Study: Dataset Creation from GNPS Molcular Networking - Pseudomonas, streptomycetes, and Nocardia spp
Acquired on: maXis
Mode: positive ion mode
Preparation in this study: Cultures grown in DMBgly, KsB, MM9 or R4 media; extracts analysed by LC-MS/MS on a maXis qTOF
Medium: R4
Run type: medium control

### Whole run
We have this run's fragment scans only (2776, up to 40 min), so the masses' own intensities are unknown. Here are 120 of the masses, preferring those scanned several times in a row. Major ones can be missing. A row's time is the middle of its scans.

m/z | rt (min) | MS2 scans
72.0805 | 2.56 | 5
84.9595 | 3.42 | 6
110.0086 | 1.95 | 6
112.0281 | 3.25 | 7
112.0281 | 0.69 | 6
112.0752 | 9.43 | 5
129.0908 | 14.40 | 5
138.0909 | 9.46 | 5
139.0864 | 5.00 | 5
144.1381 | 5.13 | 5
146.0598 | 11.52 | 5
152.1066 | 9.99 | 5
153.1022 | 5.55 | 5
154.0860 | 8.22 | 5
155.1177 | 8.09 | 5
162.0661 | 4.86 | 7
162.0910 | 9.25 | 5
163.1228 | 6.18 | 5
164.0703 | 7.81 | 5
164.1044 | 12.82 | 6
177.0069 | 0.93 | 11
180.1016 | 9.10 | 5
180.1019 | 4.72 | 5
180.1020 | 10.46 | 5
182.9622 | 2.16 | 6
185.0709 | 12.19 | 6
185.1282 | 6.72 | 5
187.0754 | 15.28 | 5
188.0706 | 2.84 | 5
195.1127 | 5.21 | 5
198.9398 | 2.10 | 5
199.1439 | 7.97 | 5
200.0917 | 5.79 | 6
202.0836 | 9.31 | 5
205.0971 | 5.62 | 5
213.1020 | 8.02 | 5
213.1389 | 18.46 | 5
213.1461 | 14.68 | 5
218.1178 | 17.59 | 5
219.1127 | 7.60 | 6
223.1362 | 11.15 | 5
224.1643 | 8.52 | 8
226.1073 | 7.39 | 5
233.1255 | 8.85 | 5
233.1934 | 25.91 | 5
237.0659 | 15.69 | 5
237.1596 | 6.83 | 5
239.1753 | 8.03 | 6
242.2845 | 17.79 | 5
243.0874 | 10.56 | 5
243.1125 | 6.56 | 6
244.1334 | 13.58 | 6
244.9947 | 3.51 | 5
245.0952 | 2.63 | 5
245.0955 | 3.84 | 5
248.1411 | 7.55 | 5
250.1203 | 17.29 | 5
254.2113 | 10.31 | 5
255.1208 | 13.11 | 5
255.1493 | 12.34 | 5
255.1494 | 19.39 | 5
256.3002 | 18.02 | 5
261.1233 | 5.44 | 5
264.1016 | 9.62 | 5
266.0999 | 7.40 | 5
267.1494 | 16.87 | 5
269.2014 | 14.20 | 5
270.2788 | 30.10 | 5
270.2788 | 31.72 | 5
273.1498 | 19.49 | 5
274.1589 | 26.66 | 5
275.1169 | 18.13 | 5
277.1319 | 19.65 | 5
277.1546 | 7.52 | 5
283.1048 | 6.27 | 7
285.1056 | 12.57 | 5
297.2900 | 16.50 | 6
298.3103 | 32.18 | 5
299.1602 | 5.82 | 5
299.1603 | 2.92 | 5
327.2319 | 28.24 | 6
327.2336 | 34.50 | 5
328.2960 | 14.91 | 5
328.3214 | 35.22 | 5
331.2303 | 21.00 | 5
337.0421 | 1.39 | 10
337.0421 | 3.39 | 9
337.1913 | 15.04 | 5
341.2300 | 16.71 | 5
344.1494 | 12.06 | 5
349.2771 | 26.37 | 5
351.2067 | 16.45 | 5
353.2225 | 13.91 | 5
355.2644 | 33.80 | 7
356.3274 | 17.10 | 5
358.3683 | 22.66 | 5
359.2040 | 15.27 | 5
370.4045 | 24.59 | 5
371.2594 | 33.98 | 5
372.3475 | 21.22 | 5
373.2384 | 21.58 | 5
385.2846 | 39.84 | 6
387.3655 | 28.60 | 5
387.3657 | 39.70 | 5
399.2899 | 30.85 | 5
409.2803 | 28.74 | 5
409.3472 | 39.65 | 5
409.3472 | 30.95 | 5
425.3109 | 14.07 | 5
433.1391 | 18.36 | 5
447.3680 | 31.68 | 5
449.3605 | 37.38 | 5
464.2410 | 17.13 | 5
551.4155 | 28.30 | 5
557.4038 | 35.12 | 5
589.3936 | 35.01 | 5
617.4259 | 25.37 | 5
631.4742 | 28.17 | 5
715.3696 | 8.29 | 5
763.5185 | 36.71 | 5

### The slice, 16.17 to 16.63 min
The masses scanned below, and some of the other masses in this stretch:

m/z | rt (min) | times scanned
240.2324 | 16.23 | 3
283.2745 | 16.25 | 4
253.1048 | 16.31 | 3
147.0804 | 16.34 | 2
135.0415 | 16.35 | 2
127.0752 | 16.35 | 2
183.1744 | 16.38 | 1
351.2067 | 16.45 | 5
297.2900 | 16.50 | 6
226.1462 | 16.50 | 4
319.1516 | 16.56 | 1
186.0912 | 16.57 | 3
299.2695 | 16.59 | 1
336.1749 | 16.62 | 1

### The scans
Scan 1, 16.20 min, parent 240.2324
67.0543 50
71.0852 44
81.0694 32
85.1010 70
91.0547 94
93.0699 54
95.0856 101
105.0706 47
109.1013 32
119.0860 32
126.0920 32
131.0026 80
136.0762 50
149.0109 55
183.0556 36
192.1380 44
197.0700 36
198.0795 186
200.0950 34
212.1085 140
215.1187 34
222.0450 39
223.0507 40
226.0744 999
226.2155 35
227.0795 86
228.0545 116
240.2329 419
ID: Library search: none. No confident formula. By mass alone: 95.0856 C7H11+, 85.1010 C6H13+.

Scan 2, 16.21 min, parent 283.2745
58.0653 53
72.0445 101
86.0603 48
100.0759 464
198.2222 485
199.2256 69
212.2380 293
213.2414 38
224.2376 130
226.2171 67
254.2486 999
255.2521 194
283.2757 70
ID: Tentative composition C17H35N2O+. Estimated probability 0.89.
Candidates for C17H34N2O [M+H]+, with the chance of each: 1-dodecyl-1,4-diazepan-2-one, CCCCCCCCCCCCN1CCCNCC1=O 0.17 | not listed 0.83
Assigned peaks: m/z 58.0653 C3H8N+ | m/z 72.0445 C3H6NO+ | m/z 86.0603 C4H8NO+ | m/z 100.0759 C5H10NO+ | m/z 198.2222 C13H28N+ (loss of C4H7NO) | m/z 212.2380 C14H30N+ (loss of C3H5NO) | m/z 224.2376 C15H30N+ (loss of C2H5NO) | m/z 226.2171 C14H28NO+ (loss of C3H7N) | m/z 254.2486 C16H32NO+ (loss of CH3N) | m/z 283.2757 precursor

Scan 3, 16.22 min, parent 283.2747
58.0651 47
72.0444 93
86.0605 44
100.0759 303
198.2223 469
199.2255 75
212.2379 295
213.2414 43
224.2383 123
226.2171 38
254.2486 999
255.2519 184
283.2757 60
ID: Tentative composition C17H35N2O+. Estimated probability 0.89.
Candidates for C17H34N2O [M+H]+, with the chance of each: 1-dodecyl-1,4-diazepan-2-one, CCCCCCCCCCCCN1CCCNCC1=O 0.17 | not listed 0.83
Assigned peaks: m/z 58.0651 C3H8N+ | m/z 72.0444 C3H6NO+ | m/z 86.0605 C4H8NO+ | m/z 100.0759 C5H10NO+ | m/z 198.2223 C13H28N+ (loss of C4H7NO) | m/z 212.2379 C14H30N+ (loss of C3H5NO) | m/z 224.2383 C15H30N+ (loss of C2H5NO) | m/z 254.2486 C16H32NO+ (loss of CH3N) | m/z 283.2757 precursor

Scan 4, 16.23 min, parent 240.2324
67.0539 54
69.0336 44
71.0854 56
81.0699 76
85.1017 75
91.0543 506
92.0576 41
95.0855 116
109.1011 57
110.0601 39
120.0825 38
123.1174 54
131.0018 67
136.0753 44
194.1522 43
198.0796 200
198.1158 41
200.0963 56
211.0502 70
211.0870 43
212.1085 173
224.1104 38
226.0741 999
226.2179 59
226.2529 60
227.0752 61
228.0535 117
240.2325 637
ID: Tentative composition C15H30NO+. This spectrum alone may not be enough to confirm it. Some main peaks are unassigned, so the spectrum may be mixed.

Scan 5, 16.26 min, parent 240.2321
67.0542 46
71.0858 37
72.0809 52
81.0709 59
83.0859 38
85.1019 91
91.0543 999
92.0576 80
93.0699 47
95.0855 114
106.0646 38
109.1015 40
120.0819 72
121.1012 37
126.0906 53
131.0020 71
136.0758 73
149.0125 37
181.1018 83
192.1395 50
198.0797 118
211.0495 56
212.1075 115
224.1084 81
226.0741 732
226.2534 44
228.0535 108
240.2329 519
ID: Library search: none. No confident formula. By mass alone: 95.0855 C7H11+, 85.1019 C6H13+, 81.0709 C6H9+, 72.0809 C4H10N+.

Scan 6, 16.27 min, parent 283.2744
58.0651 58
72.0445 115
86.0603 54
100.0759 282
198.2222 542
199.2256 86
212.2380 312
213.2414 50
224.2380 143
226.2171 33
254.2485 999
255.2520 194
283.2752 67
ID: Tentative composition C17H35N2O+. Estimated probability 0.89.
Candidates for C17H34N2O [M+H]+, with the chance of each: 1-dodecyl-1,4-diazepan-2-one, CCCCCCCCCCCCN1CCCNCC1=O 0.17 | not listed 0.83
Assigned peaks: m/z 58.0651 C3H8N+ | m/z 72.0445 C3H6NO+ | m/z 86.0603 C4H8NO+ | m/z 100.0759 C5H10NO+ | m/z 198.2222 C13H28N+ (loss of C4H7NO) | m/z 212.2380 C14H30N+ (loss of C3H5NO) | m/z 224.2380 C15H30N+ (loss of C2H5NO) | m/z 254.2485 C16H32NO+ (loss of CH3N) | m/z 283.2752 precursor

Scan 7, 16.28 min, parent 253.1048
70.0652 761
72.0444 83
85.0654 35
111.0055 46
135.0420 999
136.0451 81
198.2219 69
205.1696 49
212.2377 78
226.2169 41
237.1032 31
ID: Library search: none. No confident formula. By mass alone: 72.0444 C3H6NO+, 70.0652 C4H8N+. Often a marker: 70.0652 (proline immonium); isomers are possible.

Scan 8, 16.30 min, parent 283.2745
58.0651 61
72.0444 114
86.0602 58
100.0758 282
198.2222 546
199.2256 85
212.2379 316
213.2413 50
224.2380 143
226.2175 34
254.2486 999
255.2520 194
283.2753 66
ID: Tentative composition C17H35N2O+. Estimated probability 0.89.
Candidates for C17H34N2O [M+H]+, with the chance of each: 1-dodecyl-1,4-diazepan-2-one, CCCCCCCCCCCCN1CCCNCC1=O 0.17 | not listed 0.83
Assigned peaks: m/z 58.0651 C3H8N+ | m/z 72.0444 C3H6NO+ | m/z 86.0602 C4H8NO+ | m/z 100.0758 C5H10NO+ | m/z 198.2222 C13H28N+ (loss of C4H7NO) | m/z 212.2379 C14H30N+ (loss of C3H5NO) | m/z 224.2380 C15H30N+ (loss of C2H5NO) | m/z 254.2486 C16H32NO+ (loss of CH3N) | m/z 283.2753 precursor

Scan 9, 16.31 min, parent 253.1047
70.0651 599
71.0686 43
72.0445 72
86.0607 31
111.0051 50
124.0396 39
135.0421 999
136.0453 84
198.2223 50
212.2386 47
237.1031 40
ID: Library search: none. No confident formula. By mass alone: 72.0445 C3H6NO+, 70.0651 C4H8N+. Often a marker: 70.0651 (proline immonium); isomers are possible.

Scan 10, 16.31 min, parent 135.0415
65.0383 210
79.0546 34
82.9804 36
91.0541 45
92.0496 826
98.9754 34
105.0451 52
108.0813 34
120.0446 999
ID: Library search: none. No confident formula. By mass alone: 105.0451 C6H5N2+, 65.0383 C5H5+.

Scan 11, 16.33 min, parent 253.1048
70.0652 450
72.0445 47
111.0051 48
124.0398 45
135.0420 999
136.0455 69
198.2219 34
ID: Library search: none. No confident formula. By mass alone: 70.0652 C4H8N+. Often a marker: 70.0652 (proline immonium); isomers are possible.

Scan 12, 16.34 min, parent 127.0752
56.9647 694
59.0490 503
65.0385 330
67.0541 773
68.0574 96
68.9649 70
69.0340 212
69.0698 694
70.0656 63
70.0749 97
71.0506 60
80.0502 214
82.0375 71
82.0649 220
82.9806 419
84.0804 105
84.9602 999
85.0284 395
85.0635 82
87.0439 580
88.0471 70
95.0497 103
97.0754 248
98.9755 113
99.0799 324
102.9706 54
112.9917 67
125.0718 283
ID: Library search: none. No confident formula. Precursor loses CO to 99.0799, CH4O to 95.0497, C3H6 to 85.0284, C2H4O2 to 67.0541. By mass alone: 97.0754 C5H9N2+, 95.0497 C6H7O+, 87.0439 C4H7O2+, 85.0284 C4H5O2+, 82.0649 C5H8N+, 80.0502 C5H6N+, 70.0656 C4H8N+, 69.0698 C5H9+, 69.0340 C4H5O+, 67.0541 C5H7+, 65.0385 C5H5+, 59.0490 C3H7O+.

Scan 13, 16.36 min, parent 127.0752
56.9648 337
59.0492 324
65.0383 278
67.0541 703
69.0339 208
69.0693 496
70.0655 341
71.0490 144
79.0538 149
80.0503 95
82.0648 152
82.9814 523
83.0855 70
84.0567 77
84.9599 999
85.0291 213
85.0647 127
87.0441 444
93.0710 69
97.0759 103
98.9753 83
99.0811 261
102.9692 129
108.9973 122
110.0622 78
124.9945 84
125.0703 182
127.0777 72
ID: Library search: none. No confident formula. Precursor loses CO to 99.0811, C2H2O to 85.0647, C3H6 to 85.0291, C2H4O2 to 67.0541. By mass alone: 99.0811 C6H11O+, 97.0759 C5H9N2+, 93.0710 C7H9+, 87.0441 C4H7O2+, 85.0291 C4H5O2+, 83.0855 C6H11+, 82.0648 C5H8N+, 80.0503 C5H6N+, 79.0538 C6H7+, 70.0655 C4H8N+, 69.0693 C5H9+, 69.0339 C4H5O+, 67.0541 C5H7+, 65.0383 C5H5+, 59.0492 C3H7O+. Often a marker: 70.0655 (proline immonium); isomers are possible.

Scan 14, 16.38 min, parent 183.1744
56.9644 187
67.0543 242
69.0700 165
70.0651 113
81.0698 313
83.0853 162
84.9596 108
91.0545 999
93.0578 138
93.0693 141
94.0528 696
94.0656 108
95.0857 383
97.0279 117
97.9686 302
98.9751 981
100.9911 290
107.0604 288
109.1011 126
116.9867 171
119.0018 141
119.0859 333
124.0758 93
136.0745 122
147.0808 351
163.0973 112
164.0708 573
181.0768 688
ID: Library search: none. No confident formula. By mass alone: 109.1011 C8H13+, 95.0857 C7H11+, 83.0853 C6H11+, 81.0698 C6H9+, 69.0700 C5H9+, 67.0543 C5H7+.

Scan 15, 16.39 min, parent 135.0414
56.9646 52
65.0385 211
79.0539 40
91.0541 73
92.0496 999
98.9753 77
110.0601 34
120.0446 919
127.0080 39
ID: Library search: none. No confident formula. By mass alone: 65.0385 C5H5+.

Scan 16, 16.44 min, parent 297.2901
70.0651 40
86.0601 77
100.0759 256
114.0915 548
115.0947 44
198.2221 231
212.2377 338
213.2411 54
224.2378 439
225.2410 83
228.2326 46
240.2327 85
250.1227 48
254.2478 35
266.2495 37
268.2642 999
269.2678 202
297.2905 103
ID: Ion C18H37N2O+, likely [M+H]+ of C18H36N2O; structure open. Estimated probability 0.76.
Assigned peaks: m/z 86.0601 C4H8NO+ | m/z 100.0759 C5H10NO+ | m/z 114.0915 C6H12NO+ | m/z 198.2221 C13H28N+ (loss of C5H9NO) | m/z 212.2377 C14H30N+ (loss of C4H7NO) | m/z 224.2378 C15H30N+ (loss of C3H7NO) | m/z 228.2326 C14H30NO+ (loss of C4H7N) | m/z 240.2327 C15H30NO+ (loss of C3H7N) | m/z 268.2642 C17H34NO+ (loss of CH3N) | m/z 297.2905 precursor

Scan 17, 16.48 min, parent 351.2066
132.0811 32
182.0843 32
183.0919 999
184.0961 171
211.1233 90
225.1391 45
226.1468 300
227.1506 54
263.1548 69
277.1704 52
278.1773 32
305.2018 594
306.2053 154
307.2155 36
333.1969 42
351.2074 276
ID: Ion C22H27N2O2+, likely [M+H]+ of C22H26N2O2; structure open. Estimated probability 0.99.
Assigned peaks: m/z 183.0919 C12H11N2+ | m/z 211.1233 C14H15N2+ | m/z 225.1391 C15H17N2+ | m/z 226.1468 C15H18N2+• | m/z 263.1548 C18H19N2+ (loss of C4H8O2) | m/z 277.1704 C19H21N2+ (loss of C3H6O2) | m/z 305.2018 C21H25N2+ (loss of CH2O2) | m/z 333.1969 C22H25N2O+ (loss of H2O) | m/z 351.2074 precursor

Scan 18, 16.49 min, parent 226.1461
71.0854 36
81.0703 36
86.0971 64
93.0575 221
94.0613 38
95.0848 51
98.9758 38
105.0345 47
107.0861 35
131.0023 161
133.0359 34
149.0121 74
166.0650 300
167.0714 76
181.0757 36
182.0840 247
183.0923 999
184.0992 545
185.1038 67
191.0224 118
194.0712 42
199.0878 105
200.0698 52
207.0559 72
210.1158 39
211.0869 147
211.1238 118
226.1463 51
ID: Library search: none. No confident formula. Precursor loses C3H6 to 184.0992. By mass alone: 167.0714 C9H11O3+, 86.0971 C5H12N+.

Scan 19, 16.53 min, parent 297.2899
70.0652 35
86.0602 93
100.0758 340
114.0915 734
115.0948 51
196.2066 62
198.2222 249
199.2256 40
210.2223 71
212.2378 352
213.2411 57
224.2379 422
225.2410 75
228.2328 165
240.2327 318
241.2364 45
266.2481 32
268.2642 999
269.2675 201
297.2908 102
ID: Ion C18H37N2O+, likely [M+H]+ of C18H36N2O; structure open. Estimated probability 0.76.
Assigned peaks: m/z 86.0602 C4H8NO+ | m/z 100.0758 C5H10NO+ | m/z 114.0915 C6H12NO+ | m/z 196.2066 C13H26N+ | m/z 198.2222 C13H28N+ (loss of C5H9NO) | m/z 210.2223 C14H28N+ (loss of C4H9NO) | m/z 212.2378 C14H30N+ (loss of C4H7NO) | m/z 224.2379 C15H30N+ (loss of C3H7NO) | m/z 228.2328 C14H30NO+ (loss of C4H7N) | m/z 240.2327 C15H30NO+ (loss of C3H7N) | m/z 268.2642 C17H34NO+ (loss of CH3N) | m/z 297.2908 precursor

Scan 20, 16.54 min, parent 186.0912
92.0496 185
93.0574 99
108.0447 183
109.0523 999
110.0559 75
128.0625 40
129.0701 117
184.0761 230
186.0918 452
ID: C12H11NO, [M+H]+: 4-Hydroxydiphenylamine or an isomer (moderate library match). Oc1ccc(Nc2ccccc2)cc1.
Assigned peaks: m/z 92.0496 C6H6N+ (loss of C6H6O) | m/z 108.0447 C6H6NO+ (loss of C6H6) | m/z 109.0523 C6H7NO+• | m/z 186.0918 precursor

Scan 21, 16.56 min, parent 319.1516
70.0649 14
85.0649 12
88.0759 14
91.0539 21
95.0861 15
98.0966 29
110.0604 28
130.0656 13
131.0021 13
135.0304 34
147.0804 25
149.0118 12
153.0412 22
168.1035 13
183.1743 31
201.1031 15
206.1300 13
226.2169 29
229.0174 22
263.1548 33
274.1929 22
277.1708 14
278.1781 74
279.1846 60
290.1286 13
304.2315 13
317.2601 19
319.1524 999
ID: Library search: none. No confident formula. By mass alone: 130.0656 C9H8N+, 98.0966 C6H12N+, 95.0861 C7H11+, 91.0539 C7H7+, 88.0759 C4H10NO+, 70.0649 C4H8N+. Often a marker: 130.0656 (indole methylene), 91.0539 (benzyl or tropylium), 70.0649 (proline immonium); isomers are possible.

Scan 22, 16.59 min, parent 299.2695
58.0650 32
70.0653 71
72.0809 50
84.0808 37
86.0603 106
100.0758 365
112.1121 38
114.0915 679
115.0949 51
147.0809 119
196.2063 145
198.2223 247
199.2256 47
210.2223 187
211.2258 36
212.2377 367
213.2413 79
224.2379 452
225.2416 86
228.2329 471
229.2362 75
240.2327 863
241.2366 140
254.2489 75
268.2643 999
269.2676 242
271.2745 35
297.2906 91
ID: Ion C17H35N2O2+, likely [M+H]+ of C17H34N2O2; structure open. Estimated probability 0.81.
Assigned peaks: m/z 70.0653 C4H8N+ | m/z 72.0809 C4H10N+ | m/z 86.0603 C4H8NO+ | m/z 100.0758 C5H10NO+ | m/z 114.0915 C6H12NO+ | m/z 147.0809 C10H11O+ | m/z 196.2063 C13H26N+ | m/z 198.2223 C13H28N+ | m/z 210.2223 C14H28N+ (loss of C3H7NO2) | m/z 212.2377 C14H30N+ (loss of C3H5NO2) | m/z 224.2379 C15H30N+ (loss of C2H5NO2) | m/z 228.2329 C14H30NO+ (loss of C3H5NO) | m/z 240.2327 C15H30NO+ (loss of C2H5NO) | m/z 254.2489 C16H32NO+ (loss of CH3NO)

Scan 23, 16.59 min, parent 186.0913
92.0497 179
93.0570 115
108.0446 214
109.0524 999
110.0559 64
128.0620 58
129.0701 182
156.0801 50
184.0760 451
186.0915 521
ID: C12H11NO, [M+H]+: 4-Hydroxydiphenylamine or an isomer (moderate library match). Oc1ccc(Nc2ccccc2)cc1.
Assigned peaks: m/z 92.0497 C6H6N+ (loss of C6H6O) | m/z 93.0570 C6H7N+• | m/z 108.0446 C6H6NO+ (loss of C6H6) | m/z 109.0524 C6H7NO+• | m/z 186.0915 precursor

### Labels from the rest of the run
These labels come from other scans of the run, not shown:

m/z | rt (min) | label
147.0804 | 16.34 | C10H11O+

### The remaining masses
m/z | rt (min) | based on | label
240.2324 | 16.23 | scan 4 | tentatively C15H30NO+ (the spectrum may be mixed)
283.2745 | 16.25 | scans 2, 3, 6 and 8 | tentatively C17H35N2O+
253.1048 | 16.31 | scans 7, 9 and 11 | unassigned
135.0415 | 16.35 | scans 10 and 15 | unassigned
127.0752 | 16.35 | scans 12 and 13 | unassigned
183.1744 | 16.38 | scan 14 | unassigned
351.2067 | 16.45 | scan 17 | probably C22H26N2O2 [M+H]+
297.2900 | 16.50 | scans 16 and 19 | probably C18H36N2O [M+H]+
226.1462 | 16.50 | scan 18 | unassigned
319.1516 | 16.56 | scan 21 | unassigned
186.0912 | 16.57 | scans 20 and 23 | tentatively 4-Hydroxydiphenylamine or an isomer, C12H11NO [M+H]+, usually a lab contaminant
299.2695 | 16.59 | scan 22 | probably C17H34N2O2 [M+H]+
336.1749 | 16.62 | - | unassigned